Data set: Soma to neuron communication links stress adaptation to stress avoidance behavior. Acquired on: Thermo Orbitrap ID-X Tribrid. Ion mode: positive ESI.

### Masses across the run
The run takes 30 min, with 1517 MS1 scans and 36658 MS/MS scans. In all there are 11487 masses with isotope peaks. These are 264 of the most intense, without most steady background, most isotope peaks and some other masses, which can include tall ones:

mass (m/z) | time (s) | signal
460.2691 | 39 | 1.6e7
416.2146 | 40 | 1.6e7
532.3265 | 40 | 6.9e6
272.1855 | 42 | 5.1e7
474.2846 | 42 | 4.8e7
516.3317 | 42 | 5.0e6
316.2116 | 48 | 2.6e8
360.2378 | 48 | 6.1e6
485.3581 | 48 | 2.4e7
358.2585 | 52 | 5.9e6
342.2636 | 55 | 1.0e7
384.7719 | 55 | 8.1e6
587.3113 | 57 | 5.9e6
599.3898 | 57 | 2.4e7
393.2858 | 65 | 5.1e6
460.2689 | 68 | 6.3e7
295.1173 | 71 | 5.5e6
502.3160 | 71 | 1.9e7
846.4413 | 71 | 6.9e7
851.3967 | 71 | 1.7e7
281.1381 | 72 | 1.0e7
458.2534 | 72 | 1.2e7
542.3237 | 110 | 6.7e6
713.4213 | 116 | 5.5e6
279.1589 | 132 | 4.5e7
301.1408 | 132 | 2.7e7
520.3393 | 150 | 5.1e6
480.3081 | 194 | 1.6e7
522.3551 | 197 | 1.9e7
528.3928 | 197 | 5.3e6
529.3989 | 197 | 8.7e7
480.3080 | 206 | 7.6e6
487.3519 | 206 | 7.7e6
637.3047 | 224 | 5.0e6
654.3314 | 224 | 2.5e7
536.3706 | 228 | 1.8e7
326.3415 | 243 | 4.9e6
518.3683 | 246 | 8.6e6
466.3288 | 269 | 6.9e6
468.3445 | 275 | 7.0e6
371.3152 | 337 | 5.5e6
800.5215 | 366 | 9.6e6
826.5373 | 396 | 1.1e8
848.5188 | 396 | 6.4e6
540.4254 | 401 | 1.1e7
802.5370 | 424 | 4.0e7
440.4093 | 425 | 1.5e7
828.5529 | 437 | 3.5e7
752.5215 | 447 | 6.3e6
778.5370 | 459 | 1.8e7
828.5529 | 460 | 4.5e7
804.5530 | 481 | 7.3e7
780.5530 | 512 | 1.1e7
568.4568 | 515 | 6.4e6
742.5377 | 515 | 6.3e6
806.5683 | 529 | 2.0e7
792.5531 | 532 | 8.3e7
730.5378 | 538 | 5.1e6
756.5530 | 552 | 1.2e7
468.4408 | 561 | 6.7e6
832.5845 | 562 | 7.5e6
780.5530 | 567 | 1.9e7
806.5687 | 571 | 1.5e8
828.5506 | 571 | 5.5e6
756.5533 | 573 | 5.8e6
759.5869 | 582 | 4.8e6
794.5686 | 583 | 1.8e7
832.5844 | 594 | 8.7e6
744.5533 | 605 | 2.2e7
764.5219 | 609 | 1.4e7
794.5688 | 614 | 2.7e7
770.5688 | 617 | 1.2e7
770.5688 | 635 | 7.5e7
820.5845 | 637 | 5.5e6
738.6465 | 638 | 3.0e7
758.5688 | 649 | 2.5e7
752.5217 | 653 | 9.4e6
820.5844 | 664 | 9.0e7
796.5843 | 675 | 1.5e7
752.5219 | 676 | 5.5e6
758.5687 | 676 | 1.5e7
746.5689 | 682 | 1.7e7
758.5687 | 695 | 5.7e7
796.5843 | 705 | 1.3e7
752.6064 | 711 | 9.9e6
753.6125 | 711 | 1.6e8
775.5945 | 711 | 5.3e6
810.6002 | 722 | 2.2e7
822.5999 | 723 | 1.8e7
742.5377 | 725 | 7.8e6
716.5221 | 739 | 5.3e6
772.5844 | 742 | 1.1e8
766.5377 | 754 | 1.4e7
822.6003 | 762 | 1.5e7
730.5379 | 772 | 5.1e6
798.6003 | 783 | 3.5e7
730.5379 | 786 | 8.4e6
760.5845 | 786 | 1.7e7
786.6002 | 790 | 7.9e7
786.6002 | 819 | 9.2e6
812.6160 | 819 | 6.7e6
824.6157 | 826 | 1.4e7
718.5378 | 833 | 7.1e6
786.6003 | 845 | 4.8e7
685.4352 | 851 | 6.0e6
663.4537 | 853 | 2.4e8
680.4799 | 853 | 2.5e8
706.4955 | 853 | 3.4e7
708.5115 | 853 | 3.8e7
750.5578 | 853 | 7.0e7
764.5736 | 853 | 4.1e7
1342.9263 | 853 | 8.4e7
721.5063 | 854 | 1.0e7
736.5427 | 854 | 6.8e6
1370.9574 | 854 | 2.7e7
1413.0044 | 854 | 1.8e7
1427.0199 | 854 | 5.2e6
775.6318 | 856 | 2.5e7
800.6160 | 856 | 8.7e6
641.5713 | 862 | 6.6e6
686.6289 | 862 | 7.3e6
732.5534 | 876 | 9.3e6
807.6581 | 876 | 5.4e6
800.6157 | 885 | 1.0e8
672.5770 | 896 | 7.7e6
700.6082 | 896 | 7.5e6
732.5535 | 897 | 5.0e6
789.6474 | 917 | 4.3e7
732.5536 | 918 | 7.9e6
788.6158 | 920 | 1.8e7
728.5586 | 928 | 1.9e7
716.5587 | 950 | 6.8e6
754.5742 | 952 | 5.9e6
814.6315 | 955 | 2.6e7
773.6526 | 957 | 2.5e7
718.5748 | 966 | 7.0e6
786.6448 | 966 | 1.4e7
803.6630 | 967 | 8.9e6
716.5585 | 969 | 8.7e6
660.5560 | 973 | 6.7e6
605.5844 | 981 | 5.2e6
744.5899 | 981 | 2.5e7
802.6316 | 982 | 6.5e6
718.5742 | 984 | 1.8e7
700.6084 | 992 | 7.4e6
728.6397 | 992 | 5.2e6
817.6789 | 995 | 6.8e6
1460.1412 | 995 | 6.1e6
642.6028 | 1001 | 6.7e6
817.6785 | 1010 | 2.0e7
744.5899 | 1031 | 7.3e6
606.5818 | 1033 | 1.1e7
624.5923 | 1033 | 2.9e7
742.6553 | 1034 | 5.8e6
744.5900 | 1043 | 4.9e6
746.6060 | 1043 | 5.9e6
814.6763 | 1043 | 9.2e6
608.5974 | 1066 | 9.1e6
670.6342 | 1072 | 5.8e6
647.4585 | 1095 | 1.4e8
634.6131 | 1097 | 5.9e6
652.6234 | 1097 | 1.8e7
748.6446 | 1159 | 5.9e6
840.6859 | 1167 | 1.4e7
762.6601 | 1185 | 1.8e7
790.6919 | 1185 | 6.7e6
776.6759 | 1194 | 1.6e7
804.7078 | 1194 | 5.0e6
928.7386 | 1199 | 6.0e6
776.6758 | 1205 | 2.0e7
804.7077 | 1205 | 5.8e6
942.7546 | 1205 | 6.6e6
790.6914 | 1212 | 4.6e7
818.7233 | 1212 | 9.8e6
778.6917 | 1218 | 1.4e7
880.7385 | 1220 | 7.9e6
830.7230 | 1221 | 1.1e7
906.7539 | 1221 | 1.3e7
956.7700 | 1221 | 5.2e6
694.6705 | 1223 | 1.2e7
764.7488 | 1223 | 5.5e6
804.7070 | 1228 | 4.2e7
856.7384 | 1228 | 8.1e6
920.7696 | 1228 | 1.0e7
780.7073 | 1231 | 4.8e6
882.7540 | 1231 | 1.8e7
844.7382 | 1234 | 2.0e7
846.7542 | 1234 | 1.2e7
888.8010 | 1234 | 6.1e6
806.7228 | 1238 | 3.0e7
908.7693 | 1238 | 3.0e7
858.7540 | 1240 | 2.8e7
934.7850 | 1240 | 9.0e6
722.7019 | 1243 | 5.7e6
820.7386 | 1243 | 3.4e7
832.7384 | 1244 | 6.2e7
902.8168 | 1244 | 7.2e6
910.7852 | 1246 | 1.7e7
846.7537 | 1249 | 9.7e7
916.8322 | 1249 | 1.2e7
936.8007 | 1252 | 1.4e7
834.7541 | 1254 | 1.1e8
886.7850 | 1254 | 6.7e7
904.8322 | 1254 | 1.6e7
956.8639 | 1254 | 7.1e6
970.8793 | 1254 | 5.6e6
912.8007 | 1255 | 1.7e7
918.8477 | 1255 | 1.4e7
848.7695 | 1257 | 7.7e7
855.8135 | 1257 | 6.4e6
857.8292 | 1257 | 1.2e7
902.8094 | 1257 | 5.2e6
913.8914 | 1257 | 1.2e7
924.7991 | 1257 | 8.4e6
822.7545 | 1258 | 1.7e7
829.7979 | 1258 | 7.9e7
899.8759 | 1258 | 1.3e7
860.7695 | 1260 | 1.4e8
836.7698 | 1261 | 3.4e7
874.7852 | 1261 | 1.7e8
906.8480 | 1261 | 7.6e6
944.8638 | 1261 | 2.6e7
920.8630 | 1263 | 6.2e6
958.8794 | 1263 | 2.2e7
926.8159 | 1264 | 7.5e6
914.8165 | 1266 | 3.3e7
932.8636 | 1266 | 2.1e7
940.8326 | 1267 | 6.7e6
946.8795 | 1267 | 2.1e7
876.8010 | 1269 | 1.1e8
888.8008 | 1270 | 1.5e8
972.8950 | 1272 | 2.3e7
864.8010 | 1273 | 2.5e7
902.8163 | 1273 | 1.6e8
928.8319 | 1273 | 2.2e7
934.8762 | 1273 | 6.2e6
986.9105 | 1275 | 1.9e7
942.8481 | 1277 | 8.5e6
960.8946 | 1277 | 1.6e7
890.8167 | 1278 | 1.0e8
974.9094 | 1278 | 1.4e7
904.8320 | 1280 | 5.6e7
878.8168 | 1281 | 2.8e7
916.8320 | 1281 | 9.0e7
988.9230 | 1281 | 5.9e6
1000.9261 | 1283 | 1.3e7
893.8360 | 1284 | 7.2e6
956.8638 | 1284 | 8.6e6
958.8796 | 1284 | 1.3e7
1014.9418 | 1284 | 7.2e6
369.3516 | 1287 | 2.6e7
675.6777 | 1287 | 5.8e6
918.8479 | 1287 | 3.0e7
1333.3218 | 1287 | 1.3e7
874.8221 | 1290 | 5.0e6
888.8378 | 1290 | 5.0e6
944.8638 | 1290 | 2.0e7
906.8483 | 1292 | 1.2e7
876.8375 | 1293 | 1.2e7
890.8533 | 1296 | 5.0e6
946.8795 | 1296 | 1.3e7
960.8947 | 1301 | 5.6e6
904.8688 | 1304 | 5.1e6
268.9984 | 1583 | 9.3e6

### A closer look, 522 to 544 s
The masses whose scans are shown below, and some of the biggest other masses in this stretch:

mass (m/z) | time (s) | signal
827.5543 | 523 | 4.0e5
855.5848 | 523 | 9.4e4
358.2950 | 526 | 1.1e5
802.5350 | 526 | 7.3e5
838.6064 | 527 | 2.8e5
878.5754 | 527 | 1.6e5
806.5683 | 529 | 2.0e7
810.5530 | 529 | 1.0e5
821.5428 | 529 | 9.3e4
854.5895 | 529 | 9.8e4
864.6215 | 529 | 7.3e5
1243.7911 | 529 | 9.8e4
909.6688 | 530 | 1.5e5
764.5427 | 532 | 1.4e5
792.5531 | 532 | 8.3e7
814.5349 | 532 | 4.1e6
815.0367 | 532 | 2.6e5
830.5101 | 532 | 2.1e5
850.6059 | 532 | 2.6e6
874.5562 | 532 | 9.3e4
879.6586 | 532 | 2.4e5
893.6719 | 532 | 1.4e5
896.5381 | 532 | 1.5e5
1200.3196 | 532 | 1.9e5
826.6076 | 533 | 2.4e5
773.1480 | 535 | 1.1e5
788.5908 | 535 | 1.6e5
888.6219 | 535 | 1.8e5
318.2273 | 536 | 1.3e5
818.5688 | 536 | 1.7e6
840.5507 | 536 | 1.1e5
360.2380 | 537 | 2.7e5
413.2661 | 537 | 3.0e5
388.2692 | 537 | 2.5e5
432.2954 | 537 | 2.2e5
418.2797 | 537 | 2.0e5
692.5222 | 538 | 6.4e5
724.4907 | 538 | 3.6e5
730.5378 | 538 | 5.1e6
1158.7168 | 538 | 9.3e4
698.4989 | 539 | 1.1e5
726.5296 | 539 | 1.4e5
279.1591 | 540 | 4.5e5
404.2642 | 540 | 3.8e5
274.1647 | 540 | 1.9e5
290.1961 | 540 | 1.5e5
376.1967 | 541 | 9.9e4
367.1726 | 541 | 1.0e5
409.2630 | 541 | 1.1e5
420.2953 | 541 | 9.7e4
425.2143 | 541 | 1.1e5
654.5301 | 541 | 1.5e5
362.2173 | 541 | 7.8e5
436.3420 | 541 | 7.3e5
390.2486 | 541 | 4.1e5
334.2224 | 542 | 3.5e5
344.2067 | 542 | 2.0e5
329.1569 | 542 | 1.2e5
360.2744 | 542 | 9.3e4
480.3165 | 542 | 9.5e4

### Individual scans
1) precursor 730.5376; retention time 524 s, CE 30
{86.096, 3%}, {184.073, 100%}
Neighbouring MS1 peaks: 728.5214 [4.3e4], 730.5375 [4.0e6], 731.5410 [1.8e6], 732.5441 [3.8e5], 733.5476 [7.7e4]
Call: Ion formula C40H77NO8P+; adduct and structure open. Class: Glycerophospholipids.

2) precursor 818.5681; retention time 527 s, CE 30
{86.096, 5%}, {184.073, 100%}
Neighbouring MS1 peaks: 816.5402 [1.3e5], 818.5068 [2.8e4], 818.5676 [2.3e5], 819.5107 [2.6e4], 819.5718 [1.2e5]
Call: Ion formula C47H81NO8P+; adduct and structure open. Class: Glycerophospholipids.

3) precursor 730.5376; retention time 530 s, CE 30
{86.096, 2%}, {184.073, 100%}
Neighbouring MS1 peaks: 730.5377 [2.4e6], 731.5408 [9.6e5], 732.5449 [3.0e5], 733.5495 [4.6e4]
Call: Ion formula C40H77NO8P+; adduct and structure open.

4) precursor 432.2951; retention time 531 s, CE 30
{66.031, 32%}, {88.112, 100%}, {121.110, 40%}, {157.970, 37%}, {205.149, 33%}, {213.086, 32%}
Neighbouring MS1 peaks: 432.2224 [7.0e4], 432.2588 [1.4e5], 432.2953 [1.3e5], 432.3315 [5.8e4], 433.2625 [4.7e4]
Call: Ion formula probably C22H42NO7+. This scan alone may not settle the call. The spectrum may be mixed.

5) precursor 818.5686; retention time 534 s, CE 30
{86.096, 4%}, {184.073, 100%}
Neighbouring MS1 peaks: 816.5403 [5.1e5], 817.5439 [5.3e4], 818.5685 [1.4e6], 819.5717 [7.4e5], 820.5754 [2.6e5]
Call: Ion C47H81NO8P+, likely [M+H]+ of C47H80NO8P; structure open. Class: Glycerophospholipids.

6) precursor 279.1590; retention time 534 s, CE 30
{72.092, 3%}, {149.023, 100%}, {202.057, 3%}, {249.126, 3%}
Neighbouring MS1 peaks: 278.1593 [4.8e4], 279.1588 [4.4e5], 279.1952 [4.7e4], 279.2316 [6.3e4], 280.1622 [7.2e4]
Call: Ion formula C16H23O4+; adduct and structure open. Class: Benzene and substituted derivatives.
Structure candidates for C16H22O4 [M+H]+, most likely first:
  Dibutyl phthalate, CCCCOC(=O)c1ccccc1C(=O)OCCCC: 26%
  Octyl hydrogen phthalate, CCCCCCCCOC(=O)c1ccccc1C(=O)O: 5%
  Diisobutyl phthalate, CC(C)COC(=O)c1ccccc1C(=O)OCC(C)C: 5%
  something else: 64%

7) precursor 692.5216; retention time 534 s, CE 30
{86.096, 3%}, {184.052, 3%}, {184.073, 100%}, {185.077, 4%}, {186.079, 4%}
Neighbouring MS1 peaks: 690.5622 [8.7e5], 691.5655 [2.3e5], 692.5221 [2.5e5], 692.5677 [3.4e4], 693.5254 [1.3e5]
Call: [M+H]+ of PC 29:0, C37H74NO8P (rule-based lipid annotation).

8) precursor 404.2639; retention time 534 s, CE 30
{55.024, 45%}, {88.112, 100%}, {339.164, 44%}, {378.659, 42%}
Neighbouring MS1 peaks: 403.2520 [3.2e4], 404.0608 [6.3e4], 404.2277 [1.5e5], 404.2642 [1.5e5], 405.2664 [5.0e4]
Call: Ion formula probably C20H38NO7+. This scan alone may not settle the call. Some main peaks are unassigned, so the spectrum may be mixed. The spectrum may be mixed.

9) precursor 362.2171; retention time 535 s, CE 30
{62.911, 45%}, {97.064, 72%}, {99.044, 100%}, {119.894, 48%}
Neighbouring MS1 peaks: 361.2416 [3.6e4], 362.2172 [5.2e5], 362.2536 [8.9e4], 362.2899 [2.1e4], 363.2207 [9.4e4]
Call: Ion formula C17H32NO7+; adduct and structure open.
Structure candidates for C17H28O7 [M+NH4]+, most likely first:
  [6-oxo-6-(2-prop-2-enoyloxyethoxy)hexyl] 6-hydroxyhexanoate, C=CC(=O)OCCOC(=O)CCCCCOC(=O)CCCCCO: 34%
  something else: 66%

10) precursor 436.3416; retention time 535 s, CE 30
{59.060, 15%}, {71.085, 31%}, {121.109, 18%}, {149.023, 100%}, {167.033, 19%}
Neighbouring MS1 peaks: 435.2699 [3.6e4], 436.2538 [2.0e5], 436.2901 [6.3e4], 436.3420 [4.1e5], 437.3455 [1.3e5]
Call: Ion formula C26H46NO4+; adduct and structure open. Class: Benzene and substituted derivatives.
Structure candidates for C26H42O4 [M+NH4]+, most likely first:
  Dinonyl phthalate, CCCCCCCCCOC(=O)c1ccccc1C(=O)OCCCCCCCCC: 18%
  Octyl decyl phthalate, CCCCCCCCCCOC(=O)c1ccccc1C(=O)OCCCCCCCC: 7%
  2-octadecoxycarbonylbenzoic acid, CCCCCCCCCCCCCCCCCCOC(=O)c1ccccc1C(=O)O: 4%
  something else: 71%

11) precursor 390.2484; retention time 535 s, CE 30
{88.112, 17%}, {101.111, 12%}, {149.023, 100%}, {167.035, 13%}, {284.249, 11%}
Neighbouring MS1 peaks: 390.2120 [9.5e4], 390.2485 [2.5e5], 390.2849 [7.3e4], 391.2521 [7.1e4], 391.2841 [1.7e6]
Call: By mass alone: 149.023 C8H5O3+, 88.112 C5H14N+. Commonly read as 149.023 (phthalate), though other structures fit. Formula: undetermined. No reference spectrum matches.

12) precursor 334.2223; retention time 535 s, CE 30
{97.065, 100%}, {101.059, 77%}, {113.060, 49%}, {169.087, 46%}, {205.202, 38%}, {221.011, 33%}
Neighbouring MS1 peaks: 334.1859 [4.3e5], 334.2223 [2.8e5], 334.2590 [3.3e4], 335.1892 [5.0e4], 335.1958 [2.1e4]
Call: Ion formula C16H32NO6+; adduct and structure open.

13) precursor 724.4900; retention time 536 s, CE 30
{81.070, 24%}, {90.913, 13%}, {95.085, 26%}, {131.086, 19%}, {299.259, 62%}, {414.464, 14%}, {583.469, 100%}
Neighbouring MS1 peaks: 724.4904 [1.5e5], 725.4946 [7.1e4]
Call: Fragments are those of a phosphatidylethanolamine. Mass fits PE 35:5, C40H70NO8P, as [M+H]+.

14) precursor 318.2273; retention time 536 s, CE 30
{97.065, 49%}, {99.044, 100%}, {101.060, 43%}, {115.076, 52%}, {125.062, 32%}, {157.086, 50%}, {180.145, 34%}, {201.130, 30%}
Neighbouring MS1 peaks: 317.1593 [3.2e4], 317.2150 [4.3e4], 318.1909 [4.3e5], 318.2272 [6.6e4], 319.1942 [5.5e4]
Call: Ion formula probably C16H32NO5+. The spectrum may be mixed.

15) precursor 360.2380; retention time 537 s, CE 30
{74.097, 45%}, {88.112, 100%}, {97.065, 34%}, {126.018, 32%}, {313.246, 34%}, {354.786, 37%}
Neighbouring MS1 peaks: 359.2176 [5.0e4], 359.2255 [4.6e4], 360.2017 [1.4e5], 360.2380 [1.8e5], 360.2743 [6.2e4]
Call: Ion formula probably C18H34NO6+. This scan alone may not settle the call. The spectrum may be mixed.

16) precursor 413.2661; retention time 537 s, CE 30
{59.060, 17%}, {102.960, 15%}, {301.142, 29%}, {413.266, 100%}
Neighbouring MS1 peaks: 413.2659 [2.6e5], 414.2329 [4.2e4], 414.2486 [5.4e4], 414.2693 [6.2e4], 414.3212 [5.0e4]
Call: Ion formula probably C24H38NaO4+. This scan alone may not settle the call.

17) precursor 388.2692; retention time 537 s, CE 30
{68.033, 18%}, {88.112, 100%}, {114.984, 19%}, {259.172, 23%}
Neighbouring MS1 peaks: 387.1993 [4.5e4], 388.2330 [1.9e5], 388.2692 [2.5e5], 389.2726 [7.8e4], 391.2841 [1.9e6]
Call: Ion formula probably C20H38NO6+. This scan alone may not settle the call. The spectrum may be mixed.

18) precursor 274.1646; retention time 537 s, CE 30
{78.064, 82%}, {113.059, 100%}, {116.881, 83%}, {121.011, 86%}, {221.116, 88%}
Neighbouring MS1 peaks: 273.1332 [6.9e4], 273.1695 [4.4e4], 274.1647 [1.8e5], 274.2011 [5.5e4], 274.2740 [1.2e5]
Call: Ion formula C13H24NO5+; adduct and structure open. This scan alone may not settle the call. The spectrum may be mixed.

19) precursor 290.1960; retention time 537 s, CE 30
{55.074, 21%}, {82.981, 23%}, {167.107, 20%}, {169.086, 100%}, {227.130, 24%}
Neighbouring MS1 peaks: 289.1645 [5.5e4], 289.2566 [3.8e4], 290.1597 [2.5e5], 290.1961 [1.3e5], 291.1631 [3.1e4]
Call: Ion formula probably C14H28NO5+. This scan alone may not settle the call. Some main peaks are unassigned, so the spectrum may be mixed. The spectrum may be mixed.

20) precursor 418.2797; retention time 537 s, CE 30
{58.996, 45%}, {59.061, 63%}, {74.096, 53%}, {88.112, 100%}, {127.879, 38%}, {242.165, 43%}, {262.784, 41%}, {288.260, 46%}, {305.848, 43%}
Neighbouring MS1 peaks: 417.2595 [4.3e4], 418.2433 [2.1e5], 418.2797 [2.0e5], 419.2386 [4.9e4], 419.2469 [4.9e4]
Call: Ion formula probably C21H40NO7+. This scan alone may not settle the call. Some main peaks are unassigned, so the spectrum may be mixed. The spectrum may be mixed.

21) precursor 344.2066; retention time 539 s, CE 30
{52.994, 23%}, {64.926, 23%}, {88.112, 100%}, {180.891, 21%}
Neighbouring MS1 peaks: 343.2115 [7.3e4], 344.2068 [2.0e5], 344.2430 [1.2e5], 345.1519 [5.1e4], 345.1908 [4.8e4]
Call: Ion formula C17H30NO6+; adduct and structure open. Another ion of the same compound would help confirm this.

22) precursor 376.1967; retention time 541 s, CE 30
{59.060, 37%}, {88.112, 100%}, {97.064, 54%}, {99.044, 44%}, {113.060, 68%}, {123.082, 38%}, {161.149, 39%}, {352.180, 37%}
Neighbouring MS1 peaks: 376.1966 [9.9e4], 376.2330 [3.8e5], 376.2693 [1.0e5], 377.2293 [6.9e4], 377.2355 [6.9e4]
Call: Ion formula probably C17H30NO8+. The spectrum may be mixed.

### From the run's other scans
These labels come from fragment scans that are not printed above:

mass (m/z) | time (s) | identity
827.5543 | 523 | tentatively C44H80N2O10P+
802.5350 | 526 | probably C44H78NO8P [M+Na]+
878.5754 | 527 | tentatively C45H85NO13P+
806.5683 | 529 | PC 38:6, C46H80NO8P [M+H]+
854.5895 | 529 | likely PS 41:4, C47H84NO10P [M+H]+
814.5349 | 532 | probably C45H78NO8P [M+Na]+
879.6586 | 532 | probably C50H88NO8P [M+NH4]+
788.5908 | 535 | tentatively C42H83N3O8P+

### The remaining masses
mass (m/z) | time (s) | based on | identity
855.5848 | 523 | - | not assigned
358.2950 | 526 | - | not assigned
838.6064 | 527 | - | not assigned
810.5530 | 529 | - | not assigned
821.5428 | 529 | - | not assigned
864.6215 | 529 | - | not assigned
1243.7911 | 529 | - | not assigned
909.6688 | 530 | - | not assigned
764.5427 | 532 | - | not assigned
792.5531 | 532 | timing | probably [M+H]+ of the molecule that gives 814.5349 (C45H78NO8P)
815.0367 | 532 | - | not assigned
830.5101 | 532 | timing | probably [M+K]+ of the molecule that gives 814.5349 (C45H78NO8P)
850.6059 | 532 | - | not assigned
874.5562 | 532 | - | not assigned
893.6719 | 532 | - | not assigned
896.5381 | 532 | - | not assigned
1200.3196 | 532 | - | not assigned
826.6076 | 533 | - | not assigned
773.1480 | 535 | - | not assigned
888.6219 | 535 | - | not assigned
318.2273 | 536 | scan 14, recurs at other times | tentatively C16H32NO5+ (the spectrum may be mixed) (perhaps background, or a peak's tail)
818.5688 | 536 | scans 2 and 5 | probably C47H80NO8P [M+H]+
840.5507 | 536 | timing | probably [M+Na]+ of the molecule that gives 818.5688 (C47H80NO8P)
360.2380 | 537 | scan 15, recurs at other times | tentatively C18H34NO6+ (the spectrum may be mixed) (perhaps background, or a peak's tail)
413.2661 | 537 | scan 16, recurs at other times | tentatively C24H38NaO4+ (perhaps background, or a peak's tail)
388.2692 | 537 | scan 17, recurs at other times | tentatively C20H38NO6+ (the spectrum may be mixed) (perhaps background, or a peak's tail)
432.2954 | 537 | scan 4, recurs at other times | tentatively C22H42NO7+ (the spectrum may be mixed) (perhaps background, or a peak's tail)
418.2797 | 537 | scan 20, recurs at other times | tentatively C21H40NO7+ (the spectrum may be mixed) (perhaps background, or a peak's tail)
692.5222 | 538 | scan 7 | PC 29:0, C37H74NO8P [M+H]+
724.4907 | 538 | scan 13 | PE 35:5, C40H70NO8P [M+H]+
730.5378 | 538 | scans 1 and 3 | C40H77NO8P+
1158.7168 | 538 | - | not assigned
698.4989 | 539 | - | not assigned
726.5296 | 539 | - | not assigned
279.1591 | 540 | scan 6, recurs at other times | C16H23O4+ (perhaps background, or a peak's tail)
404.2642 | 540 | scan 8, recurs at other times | tentatively C20H38NO7+ (the spectrum may be mixed) (perhaps background, or a peak's tail)
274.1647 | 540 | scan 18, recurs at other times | probably C13H24NO5+ (the spectrum may be mixed) (perhaps background, or a peak's tail)
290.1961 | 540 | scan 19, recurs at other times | tentatively C14H28NO5+ (the spectrum may be mixed) (perhaps background, or a peak's tail)
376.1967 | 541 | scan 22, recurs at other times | tentatively C17H30NO8+ (the spectrum may be mixed) (perhaps background, or a peak's tail)
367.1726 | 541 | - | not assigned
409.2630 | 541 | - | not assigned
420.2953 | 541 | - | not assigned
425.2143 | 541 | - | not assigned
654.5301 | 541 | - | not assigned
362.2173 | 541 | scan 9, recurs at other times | C17H32NO7+ (perhaps background, or a peak's tail)
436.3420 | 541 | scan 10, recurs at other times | C26H46NO4+ (perhaps background, or a peak's tail)
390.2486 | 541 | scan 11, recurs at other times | not assigned (perhaps background, or a peak's tail)
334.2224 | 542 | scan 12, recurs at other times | C16H32NO6+ (perhaps background, or a peak's tail)
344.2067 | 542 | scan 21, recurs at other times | probably C17H30NO6+ (perhaps background, or a peak's tail)
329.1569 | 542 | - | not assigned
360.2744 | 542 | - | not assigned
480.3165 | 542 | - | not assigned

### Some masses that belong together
- At 532 s, 3 masses probably come from one molecule, C45H78NO8P: 814.5349 [M+Na]+, 792.5531 [M+H]+ and 830.5101 [M+K]+.
- At 536 s, 2 masses probably come from one molecule, C47H80NO8P: 818.5688 [M+H]+ and 840.5507 [M+Na]+.